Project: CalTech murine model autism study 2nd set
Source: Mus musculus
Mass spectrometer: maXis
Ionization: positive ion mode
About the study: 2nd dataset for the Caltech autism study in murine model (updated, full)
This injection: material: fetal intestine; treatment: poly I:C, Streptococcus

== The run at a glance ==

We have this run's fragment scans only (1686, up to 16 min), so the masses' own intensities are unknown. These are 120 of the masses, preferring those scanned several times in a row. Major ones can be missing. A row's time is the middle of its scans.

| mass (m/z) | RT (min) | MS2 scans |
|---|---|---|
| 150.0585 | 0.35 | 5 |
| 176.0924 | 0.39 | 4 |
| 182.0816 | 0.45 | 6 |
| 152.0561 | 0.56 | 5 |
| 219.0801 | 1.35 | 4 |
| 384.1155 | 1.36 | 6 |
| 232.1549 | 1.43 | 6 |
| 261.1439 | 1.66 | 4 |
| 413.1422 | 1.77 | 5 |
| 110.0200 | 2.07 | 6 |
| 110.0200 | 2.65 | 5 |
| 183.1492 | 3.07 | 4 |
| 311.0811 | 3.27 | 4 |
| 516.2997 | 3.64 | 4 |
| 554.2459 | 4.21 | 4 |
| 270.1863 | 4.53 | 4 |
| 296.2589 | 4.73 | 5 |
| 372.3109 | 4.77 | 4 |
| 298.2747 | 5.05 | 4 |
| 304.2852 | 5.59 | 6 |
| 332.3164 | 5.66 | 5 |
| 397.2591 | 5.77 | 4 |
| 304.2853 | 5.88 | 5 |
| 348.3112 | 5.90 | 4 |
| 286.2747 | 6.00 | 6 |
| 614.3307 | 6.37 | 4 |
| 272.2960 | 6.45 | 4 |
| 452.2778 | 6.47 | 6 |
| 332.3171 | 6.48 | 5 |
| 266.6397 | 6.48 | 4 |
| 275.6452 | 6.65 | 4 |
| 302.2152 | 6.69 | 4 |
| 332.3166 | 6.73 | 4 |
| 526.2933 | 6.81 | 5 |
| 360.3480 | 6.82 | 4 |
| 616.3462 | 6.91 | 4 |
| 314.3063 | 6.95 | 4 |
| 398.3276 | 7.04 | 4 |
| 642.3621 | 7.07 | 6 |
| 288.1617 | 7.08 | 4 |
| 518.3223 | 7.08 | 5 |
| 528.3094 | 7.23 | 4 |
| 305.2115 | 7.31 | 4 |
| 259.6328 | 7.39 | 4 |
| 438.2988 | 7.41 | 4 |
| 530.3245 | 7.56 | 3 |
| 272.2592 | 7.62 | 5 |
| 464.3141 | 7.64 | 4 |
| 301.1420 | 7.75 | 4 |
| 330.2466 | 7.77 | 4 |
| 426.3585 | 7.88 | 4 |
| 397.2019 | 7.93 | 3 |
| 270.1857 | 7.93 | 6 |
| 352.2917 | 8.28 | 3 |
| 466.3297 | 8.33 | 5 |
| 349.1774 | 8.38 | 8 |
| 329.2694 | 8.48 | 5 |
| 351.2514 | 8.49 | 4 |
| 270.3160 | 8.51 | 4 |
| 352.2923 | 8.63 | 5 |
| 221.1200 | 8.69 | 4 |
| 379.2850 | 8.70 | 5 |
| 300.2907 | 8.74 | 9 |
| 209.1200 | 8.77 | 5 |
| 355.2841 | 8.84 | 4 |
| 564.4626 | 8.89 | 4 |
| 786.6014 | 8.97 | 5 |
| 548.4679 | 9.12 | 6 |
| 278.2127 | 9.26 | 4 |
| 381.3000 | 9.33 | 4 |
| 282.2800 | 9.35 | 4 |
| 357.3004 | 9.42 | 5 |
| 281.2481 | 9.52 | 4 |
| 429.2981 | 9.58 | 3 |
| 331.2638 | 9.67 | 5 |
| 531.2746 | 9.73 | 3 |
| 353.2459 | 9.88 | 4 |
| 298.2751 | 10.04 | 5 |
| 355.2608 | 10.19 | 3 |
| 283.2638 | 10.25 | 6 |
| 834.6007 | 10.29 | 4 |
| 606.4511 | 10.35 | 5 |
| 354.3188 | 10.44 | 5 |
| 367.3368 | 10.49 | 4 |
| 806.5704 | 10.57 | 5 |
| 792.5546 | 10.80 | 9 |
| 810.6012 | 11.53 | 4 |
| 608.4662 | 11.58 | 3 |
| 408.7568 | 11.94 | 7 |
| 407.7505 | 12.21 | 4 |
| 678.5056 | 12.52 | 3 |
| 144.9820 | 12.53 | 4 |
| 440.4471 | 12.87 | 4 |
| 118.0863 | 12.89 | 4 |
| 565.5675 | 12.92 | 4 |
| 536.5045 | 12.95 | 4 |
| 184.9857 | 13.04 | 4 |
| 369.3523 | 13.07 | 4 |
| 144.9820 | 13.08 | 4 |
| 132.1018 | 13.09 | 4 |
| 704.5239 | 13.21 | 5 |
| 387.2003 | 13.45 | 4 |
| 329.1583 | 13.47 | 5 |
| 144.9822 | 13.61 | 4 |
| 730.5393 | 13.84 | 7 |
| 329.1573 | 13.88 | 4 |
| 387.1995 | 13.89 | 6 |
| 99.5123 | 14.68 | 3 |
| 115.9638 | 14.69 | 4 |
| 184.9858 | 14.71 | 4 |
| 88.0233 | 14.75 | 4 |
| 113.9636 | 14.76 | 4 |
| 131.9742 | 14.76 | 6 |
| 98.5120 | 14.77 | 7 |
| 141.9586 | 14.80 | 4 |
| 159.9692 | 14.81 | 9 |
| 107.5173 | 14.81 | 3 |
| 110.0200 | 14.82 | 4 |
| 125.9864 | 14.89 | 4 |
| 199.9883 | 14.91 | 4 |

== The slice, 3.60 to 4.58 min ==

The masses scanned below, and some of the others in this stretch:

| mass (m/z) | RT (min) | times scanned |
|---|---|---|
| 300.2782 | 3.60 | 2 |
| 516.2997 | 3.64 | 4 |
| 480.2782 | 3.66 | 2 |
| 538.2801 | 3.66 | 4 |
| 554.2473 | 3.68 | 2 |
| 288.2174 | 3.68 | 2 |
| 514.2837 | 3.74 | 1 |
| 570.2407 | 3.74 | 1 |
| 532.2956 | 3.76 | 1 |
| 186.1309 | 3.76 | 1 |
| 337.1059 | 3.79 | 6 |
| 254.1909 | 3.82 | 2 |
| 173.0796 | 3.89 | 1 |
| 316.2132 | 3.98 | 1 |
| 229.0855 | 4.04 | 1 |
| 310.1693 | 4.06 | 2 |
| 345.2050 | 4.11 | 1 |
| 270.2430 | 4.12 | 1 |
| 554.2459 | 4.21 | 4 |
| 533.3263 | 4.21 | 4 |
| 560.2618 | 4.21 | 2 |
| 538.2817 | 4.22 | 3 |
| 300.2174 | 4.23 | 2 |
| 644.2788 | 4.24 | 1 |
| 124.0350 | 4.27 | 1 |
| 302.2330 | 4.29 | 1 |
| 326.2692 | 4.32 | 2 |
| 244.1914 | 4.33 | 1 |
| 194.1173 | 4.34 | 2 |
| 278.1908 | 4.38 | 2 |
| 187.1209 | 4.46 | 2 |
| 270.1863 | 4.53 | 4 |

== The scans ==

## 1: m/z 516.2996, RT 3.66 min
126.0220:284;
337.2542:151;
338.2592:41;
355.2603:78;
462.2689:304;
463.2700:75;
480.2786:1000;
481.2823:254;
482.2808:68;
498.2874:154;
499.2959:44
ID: Putatively taurohyocholic acid (C26H45NO7S, [M+H]+): CC(CCC(=O)NCCS(=O)(=O)O)C1CCC2C3C(O)C(O)C4CC(O)CCC4(C)C3CCC12C.
Peaks:
- 126.0220 C2H8NO3S+
- 480.2786 C26H42NO5S+ (2 H2O lost)
- 498.2874 C26H44NO6S+ (H2O lost)

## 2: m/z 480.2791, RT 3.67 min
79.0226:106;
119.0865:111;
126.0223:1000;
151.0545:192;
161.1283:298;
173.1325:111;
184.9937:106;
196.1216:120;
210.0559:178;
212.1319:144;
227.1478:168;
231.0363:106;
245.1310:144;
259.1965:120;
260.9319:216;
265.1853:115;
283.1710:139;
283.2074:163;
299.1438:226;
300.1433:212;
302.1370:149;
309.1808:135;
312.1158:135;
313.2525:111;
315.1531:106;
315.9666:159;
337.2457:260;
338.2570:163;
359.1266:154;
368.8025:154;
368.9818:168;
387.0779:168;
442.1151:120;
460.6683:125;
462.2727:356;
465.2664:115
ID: Elutes with scan 1, and the two masses fit one molecule, C26H45NO7S, as [M+H]+ there and [M+H-2H2O]+ here. Going by this scan only: Small ions: 173.1325 C13H17+, 161.1283 C7H17N2O2+, 151.0545 C12H7+. Formula: undetermined. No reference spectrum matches.

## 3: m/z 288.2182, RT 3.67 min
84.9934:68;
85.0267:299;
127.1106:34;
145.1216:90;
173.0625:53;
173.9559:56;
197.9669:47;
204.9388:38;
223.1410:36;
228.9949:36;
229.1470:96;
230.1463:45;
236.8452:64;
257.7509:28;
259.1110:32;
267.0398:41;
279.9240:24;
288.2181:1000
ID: Tentative composition C15H30NO4+.

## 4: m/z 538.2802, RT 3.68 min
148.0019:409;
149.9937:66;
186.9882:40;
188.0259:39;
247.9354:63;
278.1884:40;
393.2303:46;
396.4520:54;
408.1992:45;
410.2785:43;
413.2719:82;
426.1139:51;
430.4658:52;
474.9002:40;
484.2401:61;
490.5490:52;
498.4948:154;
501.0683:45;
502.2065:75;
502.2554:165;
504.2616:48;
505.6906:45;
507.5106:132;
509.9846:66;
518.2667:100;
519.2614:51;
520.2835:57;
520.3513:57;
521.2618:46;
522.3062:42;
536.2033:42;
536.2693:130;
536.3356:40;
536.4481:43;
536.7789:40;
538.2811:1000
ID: Appears at about the same time as scan 1, and together they fit one molecule, C26H45NO7S, as [M+H]+ there and [M+Na]+ here. So this ion is probably C26H45NNaO7S+.

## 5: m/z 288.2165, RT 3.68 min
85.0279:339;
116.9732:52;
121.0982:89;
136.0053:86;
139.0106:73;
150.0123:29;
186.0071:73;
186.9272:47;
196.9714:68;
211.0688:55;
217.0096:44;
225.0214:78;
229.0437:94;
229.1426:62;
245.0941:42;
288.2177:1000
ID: Tentative composition C15H30NO4+. A better scan would help confirm this.

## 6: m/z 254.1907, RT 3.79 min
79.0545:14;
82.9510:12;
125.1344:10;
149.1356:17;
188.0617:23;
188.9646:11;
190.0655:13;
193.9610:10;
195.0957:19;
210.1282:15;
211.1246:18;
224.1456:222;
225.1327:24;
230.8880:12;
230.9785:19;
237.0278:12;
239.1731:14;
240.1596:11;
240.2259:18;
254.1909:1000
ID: Tentative composition C18H24N+. A better scan would help confirm this.

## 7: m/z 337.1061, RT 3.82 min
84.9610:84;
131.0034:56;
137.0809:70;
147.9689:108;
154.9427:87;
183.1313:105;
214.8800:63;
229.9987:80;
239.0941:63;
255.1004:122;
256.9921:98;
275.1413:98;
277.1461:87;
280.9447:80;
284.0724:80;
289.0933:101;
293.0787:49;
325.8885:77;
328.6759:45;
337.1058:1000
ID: Tentative composition C20H17O5+. A better scan would help confirm this.

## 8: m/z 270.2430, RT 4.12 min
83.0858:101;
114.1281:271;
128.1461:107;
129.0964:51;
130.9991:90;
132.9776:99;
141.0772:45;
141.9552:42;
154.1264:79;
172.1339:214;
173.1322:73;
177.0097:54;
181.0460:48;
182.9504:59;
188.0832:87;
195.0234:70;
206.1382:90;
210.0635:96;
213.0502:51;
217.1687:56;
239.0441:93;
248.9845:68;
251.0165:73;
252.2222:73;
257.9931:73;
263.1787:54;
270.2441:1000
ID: Composition C16H32NO2+; not identified further.

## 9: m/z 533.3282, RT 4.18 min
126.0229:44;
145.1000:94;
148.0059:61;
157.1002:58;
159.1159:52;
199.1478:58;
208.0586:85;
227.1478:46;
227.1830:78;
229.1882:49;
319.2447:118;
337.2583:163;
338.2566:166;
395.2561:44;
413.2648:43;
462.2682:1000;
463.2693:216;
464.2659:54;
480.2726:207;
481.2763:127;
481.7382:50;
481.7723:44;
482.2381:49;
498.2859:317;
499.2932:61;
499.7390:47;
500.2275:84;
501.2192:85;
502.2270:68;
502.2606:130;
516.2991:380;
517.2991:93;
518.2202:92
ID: Likely Taurocholic acid, CC(CCC(=O)NCCS(=O)(=O)O)C1CCC2C3C(O)CC4CC(O)CCC4(C)C3CC(O)C12C or a close isomer (C26H45NO7S, [M+NH4]+). Class: Steroids and steroid derivatives.
Candidates for C26H45NO7S [M+NH4]+, with the chance of each:
- 21% Taurocholic acid, CC(CCC(=O)NCCS(=O)(=O)O)C1CCC2C3C(O)CC4CC(O)CCC4(C)C3CC(O)C12C
- 9% CC(CCC(=O)NCCS(=O)(=O)O)C1CCC2C3(O)CCC4CC(O)CCC4(C)C3CC(O)C12C
- 5% CC(CCC(=O)NCCS(=O)(=O)O)C1CCC2C3C(O)CC4CC(O)CCC4(C)C3(O)CCC12C
- 5% CC1CC(O)CC2CC(O)C3C(CC(O)C4(C)C(C(C)CCC(=O)NCCS(=O)(=O)O)CCC34)C12
- 4% CC(CCC(=O)NCCS(=O)(=O)O)C1C(O)CC2C3C(O)CC4CC(O)CCC4(C)C3CCC21C
- 56% other
Peaks:
- 126.0229 C2H8NO3S+
- 148.0059 C4H6NO3S+
- 157.1002 C12H13+
- 159.1159 C12H15+
- 199.1478 C15H19+
- 227.1830 C14H27S+
- 319.2447 C21H35S+
- 337.2583 C17H37O6+
- 338.2566 C19H34N2O3+•
- 395.2561 C18H39N2O5S+
- 413.2648 C21H37N2O6+
- 462.2682 C26H40NO4S+
- 464.2659 C22H42NO7S+ (C4H7N lost)
- 516.2991 C26H46NO7S+ (NH3 lost)

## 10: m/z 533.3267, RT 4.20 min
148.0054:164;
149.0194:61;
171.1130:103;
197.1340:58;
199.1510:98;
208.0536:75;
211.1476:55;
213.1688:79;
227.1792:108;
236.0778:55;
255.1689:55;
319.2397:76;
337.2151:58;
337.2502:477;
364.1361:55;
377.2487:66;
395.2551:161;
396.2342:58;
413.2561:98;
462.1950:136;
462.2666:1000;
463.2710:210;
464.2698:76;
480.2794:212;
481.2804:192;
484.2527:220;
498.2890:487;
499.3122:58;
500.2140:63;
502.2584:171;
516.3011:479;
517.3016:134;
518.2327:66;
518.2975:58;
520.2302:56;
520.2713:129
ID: Likely Taurocholic acid, CC(CCC(=O)NCCS(=O)(=O)O)C1CCC2C3C(O)CC4CC(O)CCC4(C)C3CC(O)C12C or a close isomer (C26H45NO7S, [M+NH4]+).
Candidates for C26H45NO7S [M+NH4]+, with the chance of each:
- 21% Taurocholic acid, CC(CCC(=O)NCCS(=O)(=O)O)C1CCC2C3C(O)CC4CC(O)CCC4(C)C3CC(O)C12C
- 9% CC(CCC(=O)NCCS(=O)(=O)O)C1CCC2C3(O)CCC4CC(O)CCC4(C)C3CC(O)C12C
- 5% CC(CCC(=O)NCCS(=O)(=O)O)C1CCC2C3C(O)CC4CC(O)CCC4(C)C3(O)CCC12C
- 5% CC1CC(O)CC2CC(O)C3C(CC(O)C4(C)C(C(C)CCC(=O)NCCS(=O)(=O)O)CCC34)C12
- 4% CC(CCC(=O)NCCS(=O)(=O)O)C1C(O)CC2C3C(O)CC4CC(O)CCC4(C)C3CCC21C
- 56% other
Peaks:
- 148.0054 C4H6NO3S+
- 149.0194 C3H5N2O5+
- 171.1130 C8H15N2O2+
- 199.1510 C12H23S+
- 211.1476 C16H19+
- 227.1792 C17H23+
- 395.2551 C21H35N2O5+
- 413.2561 C19H41O7S+
- 462.2666 C26H40NO4S+
- 480.2794 C26H42NO5S+ (2 H2O + NH3 lost)
- 498.2890 C26H44NO6S+ (H2O + NH3 lost)

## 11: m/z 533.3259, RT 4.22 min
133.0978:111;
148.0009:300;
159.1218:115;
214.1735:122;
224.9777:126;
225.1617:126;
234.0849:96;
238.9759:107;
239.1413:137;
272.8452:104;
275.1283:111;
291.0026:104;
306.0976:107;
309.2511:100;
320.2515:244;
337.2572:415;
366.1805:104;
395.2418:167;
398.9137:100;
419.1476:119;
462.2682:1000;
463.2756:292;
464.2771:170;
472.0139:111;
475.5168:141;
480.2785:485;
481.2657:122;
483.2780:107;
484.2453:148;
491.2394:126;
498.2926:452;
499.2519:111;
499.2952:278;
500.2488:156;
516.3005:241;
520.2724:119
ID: [M+NH4]+ of C26H45NO7S; a weak lead is Taurocholic acid, CC(CCC(=O)NCCS(=O)(=O)O)C1CCC2C3C(O)CC4CC(O)CCC4(C)C3CC(O)C12C or something close to it. Class: Steroids and steroid derivatives.
Candidates for C26H45NO7S [M+NH4]+, with the chance of each:
- 28% Taurocholic acid, CC(CCC(=O)NCCS(=O)(=O)O)C1CCC2C3C(O)CC4CC(O)CCC4(C)C3CC(O)C12C
- 12% CC(CCC(=O)NCCS(=O)(=O)O)C1CCC2C3CC(O)C4CC(O)CCC4(C)C3CC(O)C12C
- 7% taurohyocholic acid, CC(CCC(=O)NCCS(=O)(=O)O)C1CCC2C3C(O)C(O)C4CC(O)CCC4(C)C3CCC12C
- 3% CC(CCC(=O)NCCS(=O)(=O)O)C1CCC2(O)C3C(O)CC4CC(O)CCC4(C)C3CCC12C
- 50% other
Peaks:
- 133.0978 C5H13N2O2+
- 275.1283 C16H19O4+
- 337.2572 C17H37O6+
- 395.2418 C22H35O6+
- 462.2682 C26H40NO4S+
- 463.2756 C26H41NO4S+•
- 480.2785 C26H42NO5S+ (2 H2O + NH3 lost)
- 499.2952 C26H45NO6S+•
- 516.3005 C26H46NO7S+ (NH3 lost)

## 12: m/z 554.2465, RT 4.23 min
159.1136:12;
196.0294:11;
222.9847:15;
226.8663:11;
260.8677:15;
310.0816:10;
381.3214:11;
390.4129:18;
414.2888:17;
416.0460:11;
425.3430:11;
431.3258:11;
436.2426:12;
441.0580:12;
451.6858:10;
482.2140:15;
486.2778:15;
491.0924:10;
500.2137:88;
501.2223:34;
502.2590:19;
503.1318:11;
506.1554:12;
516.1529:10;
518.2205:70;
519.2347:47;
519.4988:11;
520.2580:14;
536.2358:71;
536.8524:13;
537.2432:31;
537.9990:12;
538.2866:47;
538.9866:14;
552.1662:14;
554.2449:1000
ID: Neutral losses: H2O to 536.2358, H2S to 520.2580, 3 H2O to 500.2137. Formula: undetermined. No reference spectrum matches.

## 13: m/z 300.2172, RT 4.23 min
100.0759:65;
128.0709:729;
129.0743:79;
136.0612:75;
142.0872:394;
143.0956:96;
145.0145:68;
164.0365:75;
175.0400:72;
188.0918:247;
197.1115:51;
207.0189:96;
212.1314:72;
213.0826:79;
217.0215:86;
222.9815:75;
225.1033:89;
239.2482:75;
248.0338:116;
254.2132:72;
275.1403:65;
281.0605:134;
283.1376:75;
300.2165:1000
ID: Composition C16H30NO4+; not identified further.

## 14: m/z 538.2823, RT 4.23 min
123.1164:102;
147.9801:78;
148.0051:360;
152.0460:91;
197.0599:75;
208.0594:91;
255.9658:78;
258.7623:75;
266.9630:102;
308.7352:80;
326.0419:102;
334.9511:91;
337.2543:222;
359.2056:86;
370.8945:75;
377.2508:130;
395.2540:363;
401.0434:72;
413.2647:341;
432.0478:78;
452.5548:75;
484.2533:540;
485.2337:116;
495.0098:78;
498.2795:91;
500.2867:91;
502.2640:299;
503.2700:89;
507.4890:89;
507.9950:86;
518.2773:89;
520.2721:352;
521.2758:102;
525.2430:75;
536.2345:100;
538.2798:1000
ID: Elutes with scan 9, and the two masses fit one molecule, C26H45NO7S, as [M+NH4]+ there and [M+Na]+ here. That would make the ion C26H45NNaO7S+.

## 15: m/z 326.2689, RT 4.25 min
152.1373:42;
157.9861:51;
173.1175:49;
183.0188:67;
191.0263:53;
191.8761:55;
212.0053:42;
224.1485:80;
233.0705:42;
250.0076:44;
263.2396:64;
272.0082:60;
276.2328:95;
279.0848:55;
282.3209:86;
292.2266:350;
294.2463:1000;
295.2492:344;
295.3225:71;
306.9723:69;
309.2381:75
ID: Tentative composition C19H36NO3+. Some main peaks are unassigned, so the spectrum may be mixed.

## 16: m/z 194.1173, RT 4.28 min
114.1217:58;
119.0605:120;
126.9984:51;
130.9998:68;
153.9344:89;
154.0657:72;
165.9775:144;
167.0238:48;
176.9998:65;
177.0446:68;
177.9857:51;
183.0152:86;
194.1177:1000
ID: Tentative composition C11H16NO2+. A better scan would help confirm this.

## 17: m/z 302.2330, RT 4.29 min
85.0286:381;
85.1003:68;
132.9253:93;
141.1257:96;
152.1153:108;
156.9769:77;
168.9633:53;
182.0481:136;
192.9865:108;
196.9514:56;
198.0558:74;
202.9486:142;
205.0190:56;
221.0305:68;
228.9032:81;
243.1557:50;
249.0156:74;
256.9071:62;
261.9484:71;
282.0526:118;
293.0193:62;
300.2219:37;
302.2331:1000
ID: Tentative composition C16H32NO4+.

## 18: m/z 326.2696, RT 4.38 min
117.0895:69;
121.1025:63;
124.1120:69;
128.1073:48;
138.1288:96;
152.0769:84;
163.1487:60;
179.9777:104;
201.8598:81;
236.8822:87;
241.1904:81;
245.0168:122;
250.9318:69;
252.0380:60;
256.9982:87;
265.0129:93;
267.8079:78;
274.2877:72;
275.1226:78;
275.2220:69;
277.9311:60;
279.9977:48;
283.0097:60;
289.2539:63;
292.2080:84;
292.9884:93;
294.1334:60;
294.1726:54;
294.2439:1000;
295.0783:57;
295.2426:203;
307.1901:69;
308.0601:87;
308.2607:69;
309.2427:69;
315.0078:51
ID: Tentative composition C19H36NO3+.

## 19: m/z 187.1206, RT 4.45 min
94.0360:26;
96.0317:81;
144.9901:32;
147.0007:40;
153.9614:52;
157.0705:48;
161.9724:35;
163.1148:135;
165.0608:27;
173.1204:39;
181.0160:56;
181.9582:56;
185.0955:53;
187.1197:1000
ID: Composition C10H16N2Na+; not identified further. This ion alone may not settle the call.

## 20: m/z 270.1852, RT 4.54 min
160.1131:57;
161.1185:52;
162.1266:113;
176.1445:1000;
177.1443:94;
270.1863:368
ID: Composition C18H24NO+; not identified further. A better scan would help confirm this.

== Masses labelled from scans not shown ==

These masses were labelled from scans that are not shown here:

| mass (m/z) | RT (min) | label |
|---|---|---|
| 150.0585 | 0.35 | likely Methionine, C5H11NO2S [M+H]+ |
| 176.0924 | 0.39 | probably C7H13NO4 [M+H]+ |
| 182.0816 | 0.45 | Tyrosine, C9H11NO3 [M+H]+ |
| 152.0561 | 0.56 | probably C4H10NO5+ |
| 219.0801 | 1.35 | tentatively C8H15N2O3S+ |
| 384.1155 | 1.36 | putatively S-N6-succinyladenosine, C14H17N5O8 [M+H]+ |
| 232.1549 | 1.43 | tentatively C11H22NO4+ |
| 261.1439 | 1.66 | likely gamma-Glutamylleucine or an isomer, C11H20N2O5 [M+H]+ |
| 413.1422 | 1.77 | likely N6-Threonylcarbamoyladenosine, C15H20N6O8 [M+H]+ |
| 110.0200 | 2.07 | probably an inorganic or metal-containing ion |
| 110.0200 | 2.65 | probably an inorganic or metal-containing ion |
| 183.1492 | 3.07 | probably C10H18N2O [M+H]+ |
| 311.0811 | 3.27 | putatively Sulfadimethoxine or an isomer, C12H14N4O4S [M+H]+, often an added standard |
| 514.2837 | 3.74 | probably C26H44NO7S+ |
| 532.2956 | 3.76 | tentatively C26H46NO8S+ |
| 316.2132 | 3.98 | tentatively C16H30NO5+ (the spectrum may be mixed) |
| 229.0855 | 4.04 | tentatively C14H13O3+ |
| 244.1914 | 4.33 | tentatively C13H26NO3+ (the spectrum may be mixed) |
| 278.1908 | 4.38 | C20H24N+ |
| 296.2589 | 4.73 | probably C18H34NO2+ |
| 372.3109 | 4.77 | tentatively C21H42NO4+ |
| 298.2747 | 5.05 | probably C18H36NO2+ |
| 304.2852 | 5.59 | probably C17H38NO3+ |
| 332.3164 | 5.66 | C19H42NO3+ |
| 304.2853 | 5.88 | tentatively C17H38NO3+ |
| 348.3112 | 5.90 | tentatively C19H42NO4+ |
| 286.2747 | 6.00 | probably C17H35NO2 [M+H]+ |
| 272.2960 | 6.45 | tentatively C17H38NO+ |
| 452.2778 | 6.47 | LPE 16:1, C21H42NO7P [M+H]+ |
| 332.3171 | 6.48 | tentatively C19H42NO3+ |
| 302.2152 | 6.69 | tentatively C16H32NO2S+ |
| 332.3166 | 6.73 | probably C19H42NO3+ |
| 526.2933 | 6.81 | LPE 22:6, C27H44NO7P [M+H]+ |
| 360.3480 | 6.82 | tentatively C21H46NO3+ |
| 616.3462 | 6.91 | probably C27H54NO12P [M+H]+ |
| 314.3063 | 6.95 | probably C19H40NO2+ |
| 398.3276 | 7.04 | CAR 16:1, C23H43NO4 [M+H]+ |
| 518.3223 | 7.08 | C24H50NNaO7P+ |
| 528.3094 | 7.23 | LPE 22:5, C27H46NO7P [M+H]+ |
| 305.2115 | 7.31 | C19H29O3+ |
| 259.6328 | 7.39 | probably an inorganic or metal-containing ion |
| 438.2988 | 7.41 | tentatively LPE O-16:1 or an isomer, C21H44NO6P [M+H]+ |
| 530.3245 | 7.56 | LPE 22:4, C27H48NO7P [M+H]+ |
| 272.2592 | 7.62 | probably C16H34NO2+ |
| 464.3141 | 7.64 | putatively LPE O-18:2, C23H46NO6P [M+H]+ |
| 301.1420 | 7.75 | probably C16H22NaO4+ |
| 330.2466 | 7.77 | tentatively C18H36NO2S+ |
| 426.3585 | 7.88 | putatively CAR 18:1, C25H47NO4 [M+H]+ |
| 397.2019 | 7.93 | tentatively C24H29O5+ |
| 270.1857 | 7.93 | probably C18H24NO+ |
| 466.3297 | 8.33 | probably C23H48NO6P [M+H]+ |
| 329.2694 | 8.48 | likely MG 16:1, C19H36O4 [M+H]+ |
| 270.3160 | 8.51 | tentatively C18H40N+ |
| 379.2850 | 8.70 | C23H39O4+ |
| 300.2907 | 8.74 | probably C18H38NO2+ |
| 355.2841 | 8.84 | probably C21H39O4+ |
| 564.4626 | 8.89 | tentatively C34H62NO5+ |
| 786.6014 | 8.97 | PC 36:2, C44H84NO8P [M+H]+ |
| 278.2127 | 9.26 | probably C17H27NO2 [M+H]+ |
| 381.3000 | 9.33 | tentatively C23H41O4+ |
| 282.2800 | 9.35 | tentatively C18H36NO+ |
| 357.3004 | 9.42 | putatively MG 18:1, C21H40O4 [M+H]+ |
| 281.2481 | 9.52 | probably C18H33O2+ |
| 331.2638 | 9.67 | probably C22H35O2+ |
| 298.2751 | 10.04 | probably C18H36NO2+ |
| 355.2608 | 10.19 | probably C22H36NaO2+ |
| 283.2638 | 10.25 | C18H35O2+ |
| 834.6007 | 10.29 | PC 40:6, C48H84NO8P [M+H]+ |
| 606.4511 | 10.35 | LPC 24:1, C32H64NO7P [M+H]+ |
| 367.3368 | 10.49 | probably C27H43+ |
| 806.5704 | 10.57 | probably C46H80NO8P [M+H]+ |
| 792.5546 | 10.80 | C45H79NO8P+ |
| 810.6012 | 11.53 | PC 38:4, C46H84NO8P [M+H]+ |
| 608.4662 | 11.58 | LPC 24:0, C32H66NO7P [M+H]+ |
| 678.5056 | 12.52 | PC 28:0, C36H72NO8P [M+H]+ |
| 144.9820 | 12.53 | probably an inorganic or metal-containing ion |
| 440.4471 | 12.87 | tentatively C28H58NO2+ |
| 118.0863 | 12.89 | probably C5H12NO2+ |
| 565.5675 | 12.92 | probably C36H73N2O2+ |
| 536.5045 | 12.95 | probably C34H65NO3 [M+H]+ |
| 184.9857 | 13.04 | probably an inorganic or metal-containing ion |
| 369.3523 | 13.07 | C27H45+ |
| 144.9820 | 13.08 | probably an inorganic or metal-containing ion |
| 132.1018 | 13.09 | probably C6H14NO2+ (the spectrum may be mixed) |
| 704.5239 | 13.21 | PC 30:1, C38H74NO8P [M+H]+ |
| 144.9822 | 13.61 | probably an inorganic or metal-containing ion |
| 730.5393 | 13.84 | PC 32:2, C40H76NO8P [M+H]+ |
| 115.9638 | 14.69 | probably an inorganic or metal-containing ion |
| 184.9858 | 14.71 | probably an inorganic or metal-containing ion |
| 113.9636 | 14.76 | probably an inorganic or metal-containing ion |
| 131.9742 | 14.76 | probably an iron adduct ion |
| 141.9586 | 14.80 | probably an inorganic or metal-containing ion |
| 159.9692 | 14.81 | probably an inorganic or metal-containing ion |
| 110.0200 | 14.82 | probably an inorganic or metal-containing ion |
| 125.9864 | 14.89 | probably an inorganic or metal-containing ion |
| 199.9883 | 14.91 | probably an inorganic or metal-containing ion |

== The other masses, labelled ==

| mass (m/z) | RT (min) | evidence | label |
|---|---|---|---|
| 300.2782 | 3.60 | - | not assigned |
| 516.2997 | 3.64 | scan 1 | putatively taurohyocholic acid, C26H45NO7S [M+H]+ |
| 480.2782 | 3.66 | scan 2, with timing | probably [M+H-2H2O]+ of the molecule that gives 516.2997 (putatively taurohyocholic acid) |
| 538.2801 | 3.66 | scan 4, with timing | probably [M+Na]+ of the molecule that gives 516.2997 (putatively taurohyocholic acid) |
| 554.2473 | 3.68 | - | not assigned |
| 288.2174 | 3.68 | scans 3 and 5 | tentatively C15H30NO4+ |
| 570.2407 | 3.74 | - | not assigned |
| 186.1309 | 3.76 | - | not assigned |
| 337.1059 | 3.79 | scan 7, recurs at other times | tentatively C20H17O5+ (perhaps background, or a peak's tail) |
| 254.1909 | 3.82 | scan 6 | tentatively C18H24N+ |
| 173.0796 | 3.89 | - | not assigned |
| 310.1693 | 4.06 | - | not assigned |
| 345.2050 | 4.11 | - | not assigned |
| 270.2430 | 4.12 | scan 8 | probably C16H32NO2+ |
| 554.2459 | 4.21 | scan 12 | not assigned |
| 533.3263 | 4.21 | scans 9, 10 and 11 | likely Taurocholic acid or an isomer, C26H45NO7S [M+NH4]+ |
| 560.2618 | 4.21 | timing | probably [M+2Na-H]+ of the molecule that gives 533.3263 (likely Taurocholic acid or an isomer) |
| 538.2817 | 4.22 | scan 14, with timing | probably [M+Na]+ of the molecule that gives 533.3263 (likely Taurocholic acid or an isomer) |
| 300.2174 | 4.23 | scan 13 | probably C16H30NO4+ |
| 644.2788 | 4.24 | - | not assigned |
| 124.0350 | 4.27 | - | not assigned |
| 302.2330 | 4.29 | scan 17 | tentatively C16H32NO4+ |
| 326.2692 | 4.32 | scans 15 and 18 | tentatively C19H36NO3+ (the spectrum may be mixed) |
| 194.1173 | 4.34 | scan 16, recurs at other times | tentatively C11H16NO2+ (perhaps background, or a peak's tail) |
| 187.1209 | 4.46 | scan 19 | probably C10H16N2Na+ |
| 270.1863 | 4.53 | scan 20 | probably C18H24NO+ |
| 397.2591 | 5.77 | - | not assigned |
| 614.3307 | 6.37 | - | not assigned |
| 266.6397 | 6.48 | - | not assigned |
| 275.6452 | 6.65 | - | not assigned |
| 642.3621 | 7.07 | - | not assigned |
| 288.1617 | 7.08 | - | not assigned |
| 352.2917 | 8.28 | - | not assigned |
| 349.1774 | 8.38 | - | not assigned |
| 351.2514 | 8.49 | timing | probably [M+Na]+ of the molecule that gives 329.2694 (likely MG 16:1) |
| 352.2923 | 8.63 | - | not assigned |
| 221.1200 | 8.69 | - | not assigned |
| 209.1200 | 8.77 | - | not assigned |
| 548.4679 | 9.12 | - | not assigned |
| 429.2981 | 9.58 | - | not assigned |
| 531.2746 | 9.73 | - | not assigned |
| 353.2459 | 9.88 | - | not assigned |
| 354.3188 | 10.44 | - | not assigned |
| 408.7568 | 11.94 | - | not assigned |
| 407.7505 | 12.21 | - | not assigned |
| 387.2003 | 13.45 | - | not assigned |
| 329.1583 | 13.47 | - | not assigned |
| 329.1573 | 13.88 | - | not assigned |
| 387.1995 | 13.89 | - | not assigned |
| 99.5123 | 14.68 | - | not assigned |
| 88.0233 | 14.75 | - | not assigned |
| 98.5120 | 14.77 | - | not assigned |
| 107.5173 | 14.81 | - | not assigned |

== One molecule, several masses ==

- At 3.64 min, 3 masses probably come from one molecule, putatively taurohyocholic acid (C26H45NO7S): 516.2997 [M+H]+, 538.2801 [M+Na]+ and 480.2782 [M+H-2H2O]+.
- At 4.21 min, 3 masses probably come from one molecule, likely Taurocholic acid or an isomer (C26H45NO7S): 533.3263 [M+NH4]+, 538.2817 [M+Na]+ and 560.2618 [M+2Na-H]+.
- At 8.48 min, 2 masses probably come from one molecule, likely MG 16:1 (C19H36O4): 329.2694 [M+H]+ and 351.2514 [M+Na]+.